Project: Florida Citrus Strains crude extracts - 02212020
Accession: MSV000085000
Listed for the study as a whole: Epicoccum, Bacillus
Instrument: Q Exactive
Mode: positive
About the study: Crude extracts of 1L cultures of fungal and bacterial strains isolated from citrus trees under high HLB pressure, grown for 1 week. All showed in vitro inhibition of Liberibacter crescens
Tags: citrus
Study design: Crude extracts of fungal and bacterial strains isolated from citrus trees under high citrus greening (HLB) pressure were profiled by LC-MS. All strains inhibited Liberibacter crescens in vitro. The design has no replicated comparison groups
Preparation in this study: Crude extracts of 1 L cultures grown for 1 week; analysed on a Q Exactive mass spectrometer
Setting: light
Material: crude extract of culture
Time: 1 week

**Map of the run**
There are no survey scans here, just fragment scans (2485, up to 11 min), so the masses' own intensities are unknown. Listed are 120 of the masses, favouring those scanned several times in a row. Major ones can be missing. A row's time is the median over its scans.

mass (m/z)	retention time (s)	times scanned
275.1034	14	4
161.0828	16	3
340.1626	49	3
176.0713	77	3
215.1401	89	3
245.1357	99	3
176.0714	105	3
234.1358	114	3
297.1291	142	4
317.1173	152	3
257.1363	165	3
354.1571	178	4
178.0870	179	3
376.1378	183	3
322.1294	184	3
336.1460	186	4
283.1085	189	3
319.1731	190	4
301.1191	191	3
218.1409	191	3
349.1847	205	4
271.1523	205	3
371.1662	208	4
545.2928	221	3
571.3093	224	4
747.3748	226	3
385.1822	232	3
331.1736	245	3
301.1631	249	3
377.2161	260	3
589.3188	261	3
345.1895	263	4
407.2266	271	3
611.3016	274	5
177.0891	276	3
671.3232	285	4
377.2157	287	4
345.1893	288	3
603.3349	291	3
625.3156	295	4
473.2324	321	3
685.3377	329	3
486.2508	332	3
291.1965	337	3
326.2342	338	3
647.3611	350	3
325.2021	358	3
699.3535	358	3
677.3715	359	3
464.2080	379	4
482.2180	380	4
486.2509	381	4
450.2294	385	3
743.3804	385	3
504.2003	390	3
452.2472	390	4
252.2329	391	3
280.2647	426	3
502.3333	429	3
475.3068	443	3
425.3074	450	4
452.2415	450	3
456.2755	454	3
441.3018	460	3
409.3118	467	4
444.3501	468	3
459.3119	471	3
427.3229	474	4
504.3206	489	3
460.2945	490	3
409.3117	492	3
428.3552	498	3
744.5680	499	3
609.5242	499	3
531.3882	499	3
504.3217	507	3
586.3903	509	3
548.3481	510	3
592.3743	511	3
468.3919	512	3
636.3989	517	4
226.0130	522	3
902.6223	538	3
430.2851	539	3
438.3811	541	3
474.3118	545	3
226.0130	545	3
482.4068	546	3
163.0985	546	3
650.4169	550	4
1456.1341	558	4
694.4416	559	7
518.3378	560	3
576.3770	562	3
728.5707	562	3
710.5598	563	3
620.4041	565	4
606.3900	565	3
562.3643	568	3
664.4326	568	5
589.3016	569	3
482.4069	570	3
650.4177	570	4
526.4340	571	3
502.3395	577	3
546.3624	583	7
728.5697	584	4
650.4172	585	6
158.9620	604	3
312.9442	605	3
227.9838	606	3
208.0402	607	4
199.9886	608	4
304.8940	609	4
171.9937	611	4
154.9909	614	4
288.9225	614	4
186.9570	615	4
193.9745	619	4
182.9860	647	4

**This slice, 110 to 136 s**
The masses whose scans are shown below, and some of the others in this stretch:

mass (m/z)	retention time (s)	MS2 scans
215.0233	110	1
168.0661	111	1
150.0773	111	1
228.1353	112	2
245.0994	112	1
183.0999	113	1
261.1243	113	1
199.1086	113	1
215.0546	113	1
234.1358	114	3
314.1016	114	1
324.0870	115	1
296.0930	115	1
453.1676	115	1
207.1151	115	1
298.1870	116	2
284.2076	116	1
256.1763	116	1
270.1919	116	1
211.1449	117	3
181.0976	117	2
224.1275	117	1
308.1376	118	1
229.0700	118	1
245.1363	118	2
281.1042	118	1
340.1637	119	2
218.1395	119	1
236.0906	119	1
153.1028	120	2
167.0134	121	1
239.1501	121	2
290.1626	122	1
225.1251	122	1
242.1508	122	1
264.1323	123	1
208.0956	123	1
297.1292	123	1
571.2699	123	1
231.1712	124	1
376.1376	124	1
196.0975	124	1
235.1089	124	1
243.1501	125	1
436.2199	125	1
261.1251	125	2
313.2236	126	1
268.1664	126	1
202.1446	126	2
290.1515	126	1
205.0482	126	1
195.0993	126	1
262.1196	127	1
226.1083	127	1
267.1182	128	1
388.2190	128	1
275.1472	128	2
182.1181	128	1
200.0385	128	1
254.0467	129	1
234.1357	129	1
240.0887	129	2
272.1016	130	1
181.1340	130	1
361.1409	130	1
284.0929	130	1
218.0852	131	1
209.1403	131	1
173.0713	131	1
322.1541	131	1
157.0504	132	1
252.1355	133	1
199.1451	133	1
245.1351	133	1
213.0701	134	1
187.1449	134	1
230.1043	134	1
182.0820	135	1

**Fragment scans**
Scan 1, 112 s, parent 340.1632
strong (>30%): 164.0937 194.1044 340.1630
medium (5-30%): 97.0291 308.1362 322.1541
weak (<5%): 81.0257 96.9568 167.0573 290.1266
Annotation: Likely formula C14H21N5O5 ([M+H]+, ion C14H22N5O5+). (p = 0.86).
Fragment ions:
340.1630 precursor
322.1541 C14H20N5O4+ (H2O lost)
308.1362 C13H18N5O4+ (CH4O lost)
290.1266 C13H16N5O3+
194.1044 C8H12N5O+ (C6H10O4 lost)
164.0937 C7H10N5+ (C7H12O5 lost)
97.0291 C5H5O2+

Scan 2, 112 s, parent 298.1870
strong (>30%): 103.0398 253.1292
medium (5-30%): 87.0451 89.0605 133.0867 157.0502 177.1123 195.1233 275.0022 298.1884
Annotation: Likely formula C12H24O7 ([M+NH4]+, ion C12H28NO7+). This scan alone may not settle the call. (p = 0.85).
Structure candidates for C12H24O7 [M+NH4]+, most likely first:
CCOC(=O)COCCOCCOCCOCCO 39%
not listed 61%
Fragment ions:
298.1884 precursor
253.1292 C10H21O7+ (C2H7N lost)
195.1233 C8H19O5+ (C4H9NO2 lost)
177.1123 C8H17O4+ (C4H11NO3 lost)
157.0502 C7H9O4+
133.0867 C6H13O3+ (C6H15NO4 lost)
103.0398 C4H7O3+
89.0605 C4H9O2+
87.0451 C4H7O2+

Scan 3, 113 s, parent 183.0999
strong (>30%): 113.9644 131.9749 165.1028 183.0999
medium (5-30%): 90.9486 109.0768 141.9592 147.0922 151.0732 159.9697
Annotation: Ion formula probably C6H11N6O+. The call may need more than this one scan. Some main peaks are unassigned, so the spectrum may be mixed.

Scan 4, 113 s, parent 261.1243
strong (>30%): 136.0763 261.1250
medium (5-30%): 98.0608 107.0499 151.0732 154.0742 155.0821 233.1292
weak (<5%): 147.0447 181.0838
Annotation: [M+H]+ of C14H16N2O3. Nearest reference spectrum cyclo(tyrosyl-prolyl), Oc1ccc(CC2NC(=O)C3CCCN3C2=O)cc1; the fit is partial, so an isomer is as likely.
Fragment ions:
261.1250 precursor
233.1292 C13H17N2O2+ (CO lost)
155.0821 C7H11N2O2+ (C7H6O lost)
147.0447 C9H7O2+ (C5H10N2O lost)
136.0763 C8H10NO+ (C6H7NO2 lost)
107.0499 C7H7O+ (C7H10N2O2 lost)
98.0608 C5H8NO+ (C9H9NO2 lost)

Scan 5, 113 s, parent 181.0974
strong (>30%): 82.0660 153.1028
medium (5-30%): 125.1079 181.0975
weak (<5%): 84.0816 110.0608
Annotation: Ion formula probably C9H13N2O2+. Another ion of the same compound would help confirm this. (p = 0.85).
Fragment ions:
181.0975 precursor
153.1028 C8H13N2O+ (CO lost)
125.1079 C7H13N2+ (C2O2 lost)
82.0660 C5H8N+ (C4H5NO2 lost)

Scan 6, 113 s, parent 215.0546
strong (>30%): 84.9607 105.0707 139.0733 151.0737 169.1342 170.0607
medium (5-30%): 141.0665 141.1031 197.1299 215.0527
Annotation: Small ions: 141.0665 C6H9N2O2+.

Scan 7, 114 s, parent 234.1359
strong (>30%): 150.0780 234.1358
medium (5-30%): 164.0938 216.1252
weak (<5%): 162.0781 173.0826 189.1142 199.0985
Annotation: Likely formula C11H15N5O ([M+H]+, ion C11H16N5O+). (p = 0.98).
Fragment ions:
234.1358 precursor
216.1252 C11H14N5+ (H2O lost)
199.0985 C11H11N4+ (H2O + NH3 lost)
189.1142 C10H13N4+ (CH3NO lost)
164.0938 C7H10N5+ (C4H6O lost)
162.0781 C7H8N5+ (C4H8O lost)
150.0780 C6H8N5+ (C5H8O lost)

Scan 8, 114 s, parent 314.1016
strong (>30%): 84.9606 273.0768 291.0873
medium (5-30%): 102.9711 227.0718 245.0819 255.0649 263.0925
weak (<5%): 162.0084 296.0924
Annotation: Reads as calcium adduct ion (CaC11H23O6Na+). (p = 0.52)

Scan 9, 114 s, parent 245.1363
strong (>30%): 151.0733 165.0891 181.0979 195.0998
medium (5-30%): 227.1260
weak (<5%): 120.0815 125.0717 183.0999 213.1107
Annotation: Ion formula probably C8H17N6O3+. (p = 0.69).
Structure candidates for C8H16N6O3 [M+H]+, most likely first:
COCN(COC)c1nc(N)nc(NCO)n1 26%
COCNc1nc(NCO)nc(NCOC)n1 24%
not listed 50%
Fragment ions:
227.1260 C8H15N6O2+ (H2O lost)
195.0998 C7H11N6O+
165.0891 C6H9N6+

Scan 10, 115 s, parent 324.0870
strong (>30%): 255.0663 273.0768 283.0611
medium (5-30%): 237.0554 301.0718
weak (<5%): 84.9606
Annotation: Ranked ion formulas (unconfirmed): C10H18N3O7S+ 0.60; C18H14NO5+ 0.32. Top candidate: [M+H]+ of C10H17N3O7S. Assuming C10H18N3O7S+: assigned product ions: 283.0611 C8H15N2O7S+, 255.0663 C7H15N2O6S+, 237.0554 C7H13N2O5S+.

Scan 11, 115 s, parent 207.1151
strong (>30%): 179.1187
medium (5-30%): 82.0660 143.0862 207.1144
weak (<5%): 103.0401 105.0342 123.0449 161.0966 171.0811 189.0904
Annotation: Small ions: 143.0862 C11H11+, 82.0660 C5H8N+.

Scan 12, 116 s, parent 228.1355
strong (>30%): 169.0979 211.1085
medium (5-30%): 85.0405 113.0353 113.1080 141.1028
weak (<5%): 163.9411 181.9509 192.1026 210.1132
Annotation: Likely formula C10H17N3O3 ([M+H]+, ion C10H18N3O3+). (p = 0.88).
Structure candidates for C10H17N3O3 [M+H]+, most likely first:
Cordycedipeptide A, CCC(C)C1NC(=O)C(CC(N)=O)NC1=O 30%
CC(C)CC1NC(=O)C(CC(N)=O)NC1=O 20%
not listed 50%
Fragment ions:
211.1085 C10H15N2O3+ (NH3 lost)
169.0979 C8H13N2O2+ (C2H5NO lost)
141.1028 C7H13N2O+ (C3H5NO2 lost)
113.1080 C6H13N2+ (C4H5NO3 lost)
113.0353 C4H5N2O2+ (C6H13NO lost)
85.0405 C3H5N2O+ (C7H13NO2 lost)

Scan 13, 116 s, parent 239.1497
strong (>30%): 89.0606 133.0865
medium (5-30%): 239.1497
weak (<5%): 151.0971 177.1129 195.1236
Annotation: Ion formula C10H23O6+; adduct and structure open. Possibly formed in the source. (p = 1.00).
Fragment ions:
239.1497 precursor
177.1129 C8H17O4+ (C2H6O2 lost)
133.0865 C6H13O3+ (C4H10O3 lost)
89.0606 C4H9O2+ (C6H14O4 lost)

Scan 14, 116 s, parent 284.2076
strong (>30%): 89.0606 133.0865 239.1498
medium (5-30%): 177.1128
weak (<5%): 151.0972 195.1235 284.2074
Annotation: Tentatively 3,6,9,12,15-Pentaoxaheptadecan-1-ol, CCOCCOCCOCCOCCOCCO (C12H26O6, [M+NH4]+). (p = 0.55). Class: Organooxygen compounds.
Structure candidates for C12H26O6 [M+NH4]+, most likely first:
3,6,9,12,15-Pentaoxaheptadecan-1-ol, CCOCCOCCOCCOCCOCCO 55%
not listed 45%
Fragment ions:
284.2074 precursor
239.1498 C10H23O6+ (C2H7N lost)
195.1235 C8H19O5+ (C4H11NO lost)
151.0972 C6H15O4+ (C6H15NO2 lost)
133.0865 C6H13O3+
89.0606 C4H9O2+

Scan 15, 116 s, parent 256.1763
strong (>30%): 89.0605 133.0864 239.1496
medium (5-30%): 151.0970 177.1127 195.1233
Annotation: [M+NH4]+ of C10H22O6: pentaethylene glycol, OCCOCCOCCOCCOCCO. (p = 0.91).
Structure candidates for C10H22O6 [M+NH4]+, most likely first:
pentaethylene glycol, OCCOCCOCCOCCOCCO 91%
not listed 9%
Fragment ions:
239.1496 C10H23O6+ (NH3 lost)
195.1233 C8H19O5+ (C2H7NO lost)
177.1127 C8H17O4+
151.0970 C6H15O4+ (C4H11NO2 lost)
133.0864 C6H13O3+
89.0605 C4H9O2+

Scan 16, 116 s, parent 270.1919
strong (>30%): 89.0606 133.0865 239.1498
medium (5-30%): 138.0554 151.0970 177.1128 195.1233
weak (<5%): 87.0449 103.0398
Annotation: Losses from the precursor: CH5N to 239.1498.

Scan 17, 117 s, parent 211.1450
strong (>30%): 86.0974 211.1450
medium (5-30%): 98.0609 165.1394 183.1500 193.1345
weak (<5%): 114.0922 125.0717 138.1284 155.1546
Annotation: Ion formula C11H19N2O2+; adduct and structure open. (p = 1.00).
Fragment ions:
211.1450 precursor
193.1345 C11H17N2O+ (H2O lost)
183.1500 C10H19N2O+ (CO lost)
165.1394 C10H17N2+ (CH2O2 lost)
155.1546 C9H19N2+ (C2O2 lost)
138.1284 C9H16N+ (C2H3NO2 lost)
125.0717 C6H9N2O+ (C5H10O lost)
114.0922 C6H12NO+ (C5H7NO lost)
98.0609 C5H8NO+ (C6H11NO lost)
86.0974 C5H12N+ (C6H7NO2 lost)

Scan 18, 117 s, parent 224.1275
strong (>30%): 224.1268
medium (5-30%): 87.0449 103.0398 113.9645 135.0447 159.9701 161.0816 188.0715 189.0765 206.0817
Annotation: Ion formula probably C10H19NNaO3+. Another ion of the same compound would help confirm this.

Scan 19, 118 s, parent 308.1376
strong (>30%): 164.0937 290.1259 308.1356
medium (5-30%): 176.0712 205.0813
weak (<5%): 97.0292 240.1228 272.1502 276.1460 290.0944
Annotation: Ranked ion formulas (unconfirmed): C13H18N5O4+ 0.65. Top candidate: [M+H]+ of C13H17N5O4. Assuming C13H18N5O4+: assigned product ions: 290.1259 C13H16N5O3+, 176.0712 C10H10NO2+, 164.0937 C7H10N5+, 97.0292 C5H5O2+.

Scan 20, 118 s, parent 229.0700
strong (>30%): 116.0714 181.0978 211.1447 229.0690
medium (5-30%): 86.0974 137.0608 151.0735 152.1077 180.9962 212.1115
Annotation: Small ions: 137.0608 C8H9O2+.

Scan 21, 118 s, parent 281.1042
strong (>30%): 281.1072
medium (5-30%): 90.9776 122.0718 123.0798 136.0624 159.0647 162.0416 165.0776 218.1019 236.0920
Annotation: Small ions: 136.0624 C5H6N5+, 122.0718 C6H8N3+.

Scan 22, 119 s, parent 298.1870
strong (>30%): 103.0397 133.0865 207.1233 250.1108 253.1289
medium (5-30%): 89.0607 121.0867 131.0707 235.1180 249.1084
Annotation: Likely formula C12H24O7 ([M+NH4]+, ion C12H28NO7+). (p = 0.92).
Structure candidates for C12H24O7 [M+NH4]+, most likely first:
CCOC(=O)COCCOCCOCCOCCO 48%
not listed 52%
Fragment ions:
253.1289 C10H21O7+ (C2H7N lost)
235.1180 C10H19O6+
207.1233 C9H19O5+ (C3H9NO2 lost)
133.0865 C6H13O3+ (C6H15NO4 lost)
131.0707 C6H11O3+
121.0867 C5H13O3+ (C7H15NO4 lost)
103.0397 C4H7O3+
89.0607 C4H9O2+

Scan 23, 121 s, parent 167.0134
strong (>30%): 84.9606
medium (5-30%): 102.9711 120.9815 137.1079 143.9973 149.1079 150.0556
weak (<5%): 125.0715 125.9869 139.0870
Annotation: Reads as inorganic or metal-containing ion. (p = 0.80)

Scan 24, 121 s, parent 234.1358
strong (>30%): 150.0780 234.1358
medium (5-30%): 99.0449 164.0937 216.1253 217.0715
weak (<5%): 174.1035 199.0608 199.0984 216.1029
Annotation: Likely formula C11H15N5O ([M+H]+, ion C11H16N5O+). (p = 0.77).
Fragment ions:
234.1358 precursor
216.1253 C11H14N5+ (H2O lost)
199.0984 C11H11N4+ (H2O + NH3 lost)
174.1035 C10H12N3+ (CH4N2O lost)
164.0937 C7H10N5+ (C4H6O lost)
150.0780 C6H8N5+ (C5H8O lost)

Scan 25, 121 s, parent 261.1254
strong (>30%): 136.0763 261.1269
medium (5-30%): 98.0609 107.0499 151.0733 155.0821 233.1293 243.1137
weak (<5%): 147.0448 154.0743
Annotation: Small ions: 155.0821 C7H11N2O2+, 136.0763 C8H10NO+, 107.0499 C7H7O+, 98.0609 C5H8NO+.

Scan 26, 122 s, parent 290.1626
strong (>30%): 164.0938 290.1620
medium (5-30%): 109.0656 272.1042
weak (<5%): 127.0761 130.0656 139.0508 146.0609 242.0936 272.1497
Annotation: Likely formula C14H19N5O2 ([M+H]+, ion C14H20N5O2+). (p = 0.70).
Fragment ions:
290.1620 precursor
164.0938 C7H10N5+ (C7H10O2 lost)
130.0656 C9H8N+ (C5H12N4O2 lost)
109.0656 C7H9O+ (C7H11N5O lost)

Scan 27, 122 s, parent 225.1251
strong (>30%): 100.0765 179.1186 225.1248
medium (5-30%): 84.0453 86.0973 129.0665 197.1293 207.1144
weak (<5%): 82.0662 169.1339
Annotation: Ion formula probably C11H17N2O3+. This scan alone may not settle the call. (p = 0.72).
Structure candidates for C11H18N2O4 [M+H-H2O]+, most likely first:
Pyroglutamylleucine, CC(C)CC(NC(=O)C1CCC(=O)N1)C(=O)O 9%
CC(C)CC1NC(=O)C(CCC(=O)O)NC1=O 8%
not listed 83%
Fragment ions:
225.1248 precursor
207.1144 C11H15N2O2+ (H2O lost)
197.1293 C10H17N2O2+ (CO lost)
179.1186 C10H15N2O+ (CH2O2 lost)
169.1339 C9H17N2O+ (C2O2 lost)
129.0665 C5H9N2O2+ (C6H8O lost)
100.0765 C5H10NO+ (C6H7NO2 lost)
86.0973 C5H12N+ (C6H5NO3 lost)
84.0453 C4H6NO+ (C7H11NO2 lost)
82.0662 C5H8N+ (C6H9NO3 lost)

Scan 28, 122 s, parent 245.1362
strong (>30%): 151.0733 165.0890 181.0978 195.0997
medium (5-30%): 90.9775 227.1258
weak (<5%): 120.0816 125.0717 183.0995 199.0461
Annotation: Ion formula probably C8H17N6O3+. (p = 0.69).
Structure candidates for C8H16N6O3 [M+H]+, most likely first:
COCN(COC)c1nc(N)nc(NCO)n1 26%
COCNc1nc(NCO)nc(NCOC)n1 24%
not listed 50%
Fragment ions:
227.1258 C8H15N6O2+ (H2O lost)
195.0997 C7H11N6O+
181.0978 C7H11N5O+•
165.0890 C6H9N6+

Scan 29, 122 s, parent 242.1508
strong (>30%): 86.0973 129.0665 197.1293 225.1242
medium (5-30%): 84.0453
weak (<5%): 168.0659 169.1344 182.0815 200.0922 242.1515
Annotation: Tentatively CC(C)CC1NC(=O)C(CCC(N)=O)NC1=O or a related isomer (C11H19N3O3, [M+H]+). (p = 0.63).
Fragment ions:
242.1515 precursor
225.1242 C11H17N2O3+ (NH3 lost)
197.1293 C10H17N2O2+ (CH3NO lost)
182.0815 C9H12NO3+ (C2H8N2 lost)
169.1344 C9H17N2O+ (C2H3NO2 lost)
129.0665 C5H9N2O2+ (C6H11NO lost)
86.0973 C5H12N+ (C6H8N2O3 lost)
84.0453 C4H6NO+ (C7H14N2O2 lost)

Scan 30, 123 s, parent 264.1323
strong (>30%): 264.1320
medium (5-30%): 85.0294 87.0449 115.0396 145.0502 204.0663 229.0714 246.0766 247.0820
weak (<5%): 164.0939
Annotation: Appears at about the same time as scan 29, and together they fit one molecule, C11H19N3O3, as [M+H]+ there and [M+Na]+ here. The ion is then C11H19N3NaO3+.

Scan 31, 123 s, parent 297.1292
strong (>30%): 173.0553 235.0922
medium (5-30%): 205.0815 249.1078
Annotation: Ion formula probably C9H18N6NaO4+. This scan alone may not settle the call. (p = 0.72).
Structure candidates for C9H18N6O4 [M+Na]+, most likely first:
COCN(CO)c1nc(N)nc(N(CO)COC)n1 (in silico) 8%
COCN(COC)c1nc(N)nc(N(CO)CO)n1 5%
COCNc1nc(NCOC)nc(N(CO)CO)n1 4%
not listed 83%
Fragment ions:
249.1078 C8H14N6NaO2+ (CH4O2 lost)
235.0922 C7H12N6NaO2+ (C2H6O2 lost)
205.0815 C6H10N6NaO+ (C3H8O3 lost)

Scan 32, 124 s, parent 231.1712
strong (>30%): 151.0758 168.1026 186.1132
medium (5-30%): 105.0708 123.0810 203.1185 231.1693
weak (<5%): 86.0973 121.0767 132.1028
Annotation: Ion formula probably C11H23N2O3+. (p = 0.85).
Fragment ions:
231.1693 precursor
186.1132 C9H16NO3+ (C2H7N lost)
168.1026 C9H14NO2+
132.1028 C6H14NO2+ (C5H9NO lost)
123.0810 C8H11O+
105.0708 C8H9+
86.0973 C5H12N+ (C6H11NO3 lost)

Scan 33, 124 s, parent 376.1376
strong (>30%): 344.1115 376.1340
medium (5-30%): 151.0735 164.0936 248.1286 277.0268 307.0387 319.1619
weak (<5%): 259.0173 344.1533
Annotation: Ranked ion formulas (unconfirmed): C17H23NNaO7+ 0.11. Losses from the precursor: CH4O to 344.1115.

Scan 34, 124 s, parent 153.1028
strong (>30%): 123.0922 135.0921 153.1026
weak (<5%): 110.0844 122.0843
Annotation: Ion formula C8H13N2O+; adduct and structure open. (p = 1.00).
Fragment ions:
153.1026 precursor
135.0921 C8H11N2+ (H2O lost)
123.0922 C7H11N2+ (CH2O lost)

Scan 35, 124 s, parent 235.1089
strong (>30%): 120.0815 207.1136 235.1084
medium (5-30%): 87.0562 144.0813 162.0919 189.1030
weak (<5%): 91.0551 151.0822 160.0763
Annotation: Tentatively CYCLO(-PHE-SER), O=C1NC(Cc2ccccc2)C(=O)NC1CO or a related isomer (C12H14N2O3, [M+H]+). (p = 0.62).
Fragment ions:
235.1084 precursor
207.1136 C11H15N2O2+ (CO lost)
189.1030 C11H13N2O+ (CH2O2 lost)
162.0919 C10H12NO+ (C2H3NO2 lost)
160.0763 C10H10NO+ (C2H5NO2 lost)
144.0813 C10H10N+ (C2H5NO3 lost)
120.0815 C8H10N+ (C4H5NO3 lost)
91.0551 C7H7+ (C5H8N2O3 lost)
87.0562 C3H7N2O+ (C9H8O2 lost)

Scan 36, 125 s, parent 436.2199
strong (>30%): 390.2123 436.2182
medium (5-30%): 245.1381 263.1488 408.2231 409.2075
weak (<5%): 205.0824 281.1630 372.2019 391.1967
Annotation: Ion formula probably C18H31N5NaO6+. (p = 0.54).
Fragment ions:
436.2182 precursor
409.2075 C17H30N4NaO6+ (HCN lost)
408.2231 C17H31N5NaO5+ (CO lost)
391.1967 C17H28N4NaO5+ (CH3NO lost)
390.2123 C17H29N5NaO4+ (CH2O2 lost)
372.2019 C17H27N5NaO3+ (CH2O2 + H2O lost)
263.1488 C11H20N4NaO2+ (C7H11NO4 lost)
205.0824 C7H13N2O5+

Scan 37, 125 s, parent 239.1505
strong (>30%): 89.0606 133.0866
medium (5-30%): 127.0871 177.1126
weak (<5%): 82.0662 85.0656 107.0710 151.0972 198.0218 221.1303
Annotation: Appears at about the same time as scan 15, and together they fit one molecule, C10H22O6, as [M+NH4]+ there and [M+H]+ here. [M+H]+ of C10H22O6, probably pentaethylene glycol, OCCOCCOCCOCCOCCO. (p = 0.87).
Structure candidates for C10H22O6 [M+H]+, most likely first:
pentaethylene glycol, OCCOCCOCCOCCOCCO 87%
not listed 13%
Fragment ions:
177.1126 C8H17O4+ (C2H6O2 lost)
151.0972 C6H15O4+ (C4H8O2 lost)
133.0866 C6H13O3+ (C4H10O3 lost)
107.0710 C4H11O3+ (C6H12O3 lost)
89.0606 C4H9O2+ (C6H14O4 lost)
85.0656 C5H9O+

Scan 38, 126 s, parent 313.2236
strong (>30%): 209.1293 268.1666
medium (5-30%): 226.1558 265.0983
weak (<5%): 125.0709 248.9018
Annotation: Ranked ion formulas (unconfirmed): C15H29N4O3+ 0.17. Losses from the precursor: C2H7N to 268.1666.

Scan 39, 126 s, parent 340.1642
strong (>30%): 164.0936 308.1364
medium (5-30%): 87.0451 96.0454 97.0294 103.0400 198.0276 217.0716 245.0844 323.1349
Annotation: Likely formula C14H21N5O5 ([M+H]+, ion C14H22N5O5+). (p = 0.89).
Fragment ions:
308.1364 C13H18N5O4+ (CH4O lost)
198.0276 C5H4N5O4+ (C9H18O lost)
164.0936 C7H10N5+ (C7H12O5 lost)
103.0400 C4H7O3+
97.0294 C5H5O2+
96.0454 C5H6NO+
87.0451 C4H7O2+

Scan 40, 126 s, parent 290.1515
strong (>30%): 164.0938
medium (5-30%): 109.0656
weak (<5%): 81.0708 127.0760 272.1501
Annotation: Small ions: 109.0656 C7H9O+.

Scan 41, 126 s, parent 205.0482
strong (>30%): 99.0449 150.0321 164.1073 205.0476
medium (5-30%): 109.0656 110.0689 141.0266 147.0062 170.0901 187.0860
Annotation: Ion formula probably C9H10NaO4+.

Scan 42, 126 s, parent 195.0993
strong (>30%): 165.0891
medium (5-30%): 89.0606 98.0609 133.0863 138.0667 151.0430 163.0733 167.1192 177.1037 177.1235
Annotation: Losses from the precursor: CH2O to 165.0891, CH4O to 163.0733. Small ions: 138.0667 C6H8N3O+, 89.0606 C4H9O2+.

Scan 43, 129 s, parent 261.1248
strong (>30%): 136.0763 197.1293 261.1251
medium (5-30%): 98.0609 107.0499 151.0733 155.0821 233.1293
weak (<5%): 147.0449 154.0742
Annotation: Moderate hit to cyclo(tyrosyl-prolyl), O=C1NC(Cc2ccc(O)cc2)C(=O)N2CCCC12; C14H16N2O3 as [M+H]+. The formula is firmer than the structure.
Fragment ions:
261.1251 precursor
233.1293 C13H17N2O2+ (CO lost)
155.0821 C7H11N2O2+ (C7H6O lost)
147.0449 C9H7O2+ (C5H10N2O lost)
136.0763 C8H10NO+ (C6H7NO2 lost)
107.0499 C7H7O+ (C7H10N2O2 lost)
98.0609 C5H8NO+ (C9H9NO2 lost)

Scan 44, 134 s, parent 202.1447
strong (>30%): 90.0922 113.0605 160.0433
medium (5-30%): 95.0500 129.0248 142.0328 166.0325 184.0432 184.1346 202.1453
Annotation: Ion formula C10H20NO3+; adduct and structure open.

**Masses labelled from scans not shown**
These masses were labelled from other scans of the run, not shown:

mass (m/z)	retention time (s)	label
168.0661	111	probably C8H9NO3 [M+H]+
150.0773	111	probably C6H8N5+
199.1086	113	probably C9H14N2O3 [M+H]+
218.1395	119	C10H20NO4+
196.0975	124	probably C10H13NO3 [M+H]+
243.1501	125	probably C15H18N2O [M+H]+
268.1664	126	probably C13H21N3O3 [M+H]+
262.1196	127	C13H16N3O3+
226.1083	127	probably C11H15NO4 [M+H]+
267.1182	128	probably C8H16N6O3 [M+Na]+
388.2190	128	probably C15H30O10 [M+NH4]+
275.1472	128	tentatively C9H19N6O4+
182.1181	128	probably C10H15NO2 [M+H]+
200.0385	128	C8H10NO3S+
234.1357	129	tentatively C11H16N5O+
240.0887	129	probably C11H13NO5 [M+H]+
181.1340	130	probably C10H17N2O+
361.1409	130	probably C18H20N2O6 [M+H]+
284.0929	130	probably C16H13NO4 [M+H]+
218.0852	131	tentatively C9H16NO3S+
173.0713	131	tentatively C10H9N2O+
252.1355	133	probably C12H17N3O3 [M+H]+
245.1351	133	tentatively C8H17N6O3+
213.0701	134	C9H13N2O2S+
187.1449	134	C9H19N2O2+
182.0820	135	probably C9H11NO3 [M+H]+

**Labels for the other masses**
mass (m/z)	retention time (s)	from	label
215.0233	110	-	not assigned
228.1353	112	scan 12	probably C10H17N3O3 [M+H]+
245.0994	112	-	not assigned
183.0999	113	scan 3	tentatively C6H11N6O+ (the spectrum may be mixed)
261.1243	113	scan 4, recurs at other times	tentatively cyclo(tyrosyl-prolyl) or an isomer, C14H16N2O3 [M+H]+ (perhaps background, or a peak's tail)
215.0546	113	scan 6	not assigned
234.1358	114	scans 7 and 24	probably C11H15N5O [M+H]+
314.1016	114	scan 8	probably a calcium adduct ion
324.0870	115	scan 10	not assigned
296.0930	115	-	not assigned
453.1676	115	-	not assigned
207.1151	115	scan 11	not assigned
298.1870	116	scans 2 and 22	probably C12H24O7 [M+NH4]+
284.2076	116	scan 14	tentatively 3,6,9,12,15-Pentaoxaheptadecan-1-ol, C12H26O6 [M+NH4]+, usually a lab contaminant
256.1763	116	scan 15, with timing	probably [M+NH4]+ of the molecule that gives 239.1501 (likely pentaethylene glycol), usually a lab contaminant
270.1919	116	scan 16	not assigned
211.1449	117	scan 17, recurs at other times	C11H19N2O2+ (perhaps background, or a peak's tail)
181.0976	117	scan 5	tentatively C9H13N2O2+
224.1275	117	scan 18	tentatively C10H19NNaO3+
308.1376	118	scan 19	not assigned
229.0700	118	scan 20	not assigned
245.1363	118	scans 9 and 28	tentatively C8H17N6O3+
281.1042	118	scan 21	not assigned
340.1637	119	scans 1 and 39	probably C14H21N5O5 [M+H]+
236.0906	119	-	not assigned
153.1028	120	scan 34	C8H13N2O+
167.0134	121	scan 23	probably an inorganic or metal-containing ion
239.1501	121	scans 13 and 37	likely pentaethylene glycol, C10H22O6 [M+H]+, usually a lab contaminant
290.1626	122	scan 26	probably C14H19N5O2 [M+H]+
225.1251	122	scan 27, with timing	probably [M+H-NH3]+ of the molecule that gives 242.1508 (tentatively CC(C)CC1NC(=O)C(CCC(N)=O)NC1=O or an isomer)
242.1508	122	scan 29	tentatively CC(C)CC1NC(=O)C(CCC(N)=O)NC1=O or an isomer, C11H19N3O3 [M+H]+
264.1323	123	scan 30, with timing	probably [M+Na]+ of the molecule that gives 242.1508 (tentatively CC(C)CC1NC(=O)C(CCC(N)=O)NC1=O or an isomer)
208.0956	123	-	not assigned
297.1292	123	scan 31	tentatively C9H18N6NaO4+
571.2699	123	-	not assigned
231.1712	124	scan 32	tentatively C11H23N2O3+
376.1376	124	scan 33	not assigned
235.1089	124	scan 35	tentatively CYCLO(-PHE-SER) or an isomer, C12H14N2O3 [M+H]+
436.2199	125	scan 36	tentatively C18H31N5NaO6+
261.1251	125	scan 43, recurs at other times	tentatively cyclo(tyrosyl-prolyl) or an isomer, C14H16N2O3 [M+H]+ (perhaps background, or a peak's tail)
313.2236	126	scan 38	not assigned
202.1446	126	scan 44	probably C10H20NO3+
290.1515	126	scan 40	not assigned
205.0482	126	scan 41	tentatively C9H10NaO4+
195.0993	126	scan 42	not assigned
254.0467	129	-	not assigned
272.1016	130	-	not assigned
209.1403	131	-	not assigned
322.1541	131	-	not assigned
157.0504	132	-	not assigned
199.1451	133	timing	probably [M+NH4]+ of the molecule that gives 182.1181 (C10H15NO2)
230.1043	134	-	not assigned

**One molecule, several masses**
- At 121 s, 2 masses probably come from one molecule, likely pentaethylene glycol (C10H22O6), usually a lab contaminant: 239.1501 [M+H]+ and 256.1763 [M+NH4]+.
- At 122 s, 3 masses probably come from one molecule, tentatively CC(C)CC1NC(=O)C(CCC(N)=O)NC1=O or an isomer (C11H19N3O3): 242.1508 [M+H]+, 264.1323 [M+Na]+ and 225.1251 [M+H-NH3]+.
- At 128 s, 2 masses probably come from one molecule, C10H15NO2: 182.1181 [M+H]+ and 199.1451 [M+NH4]+.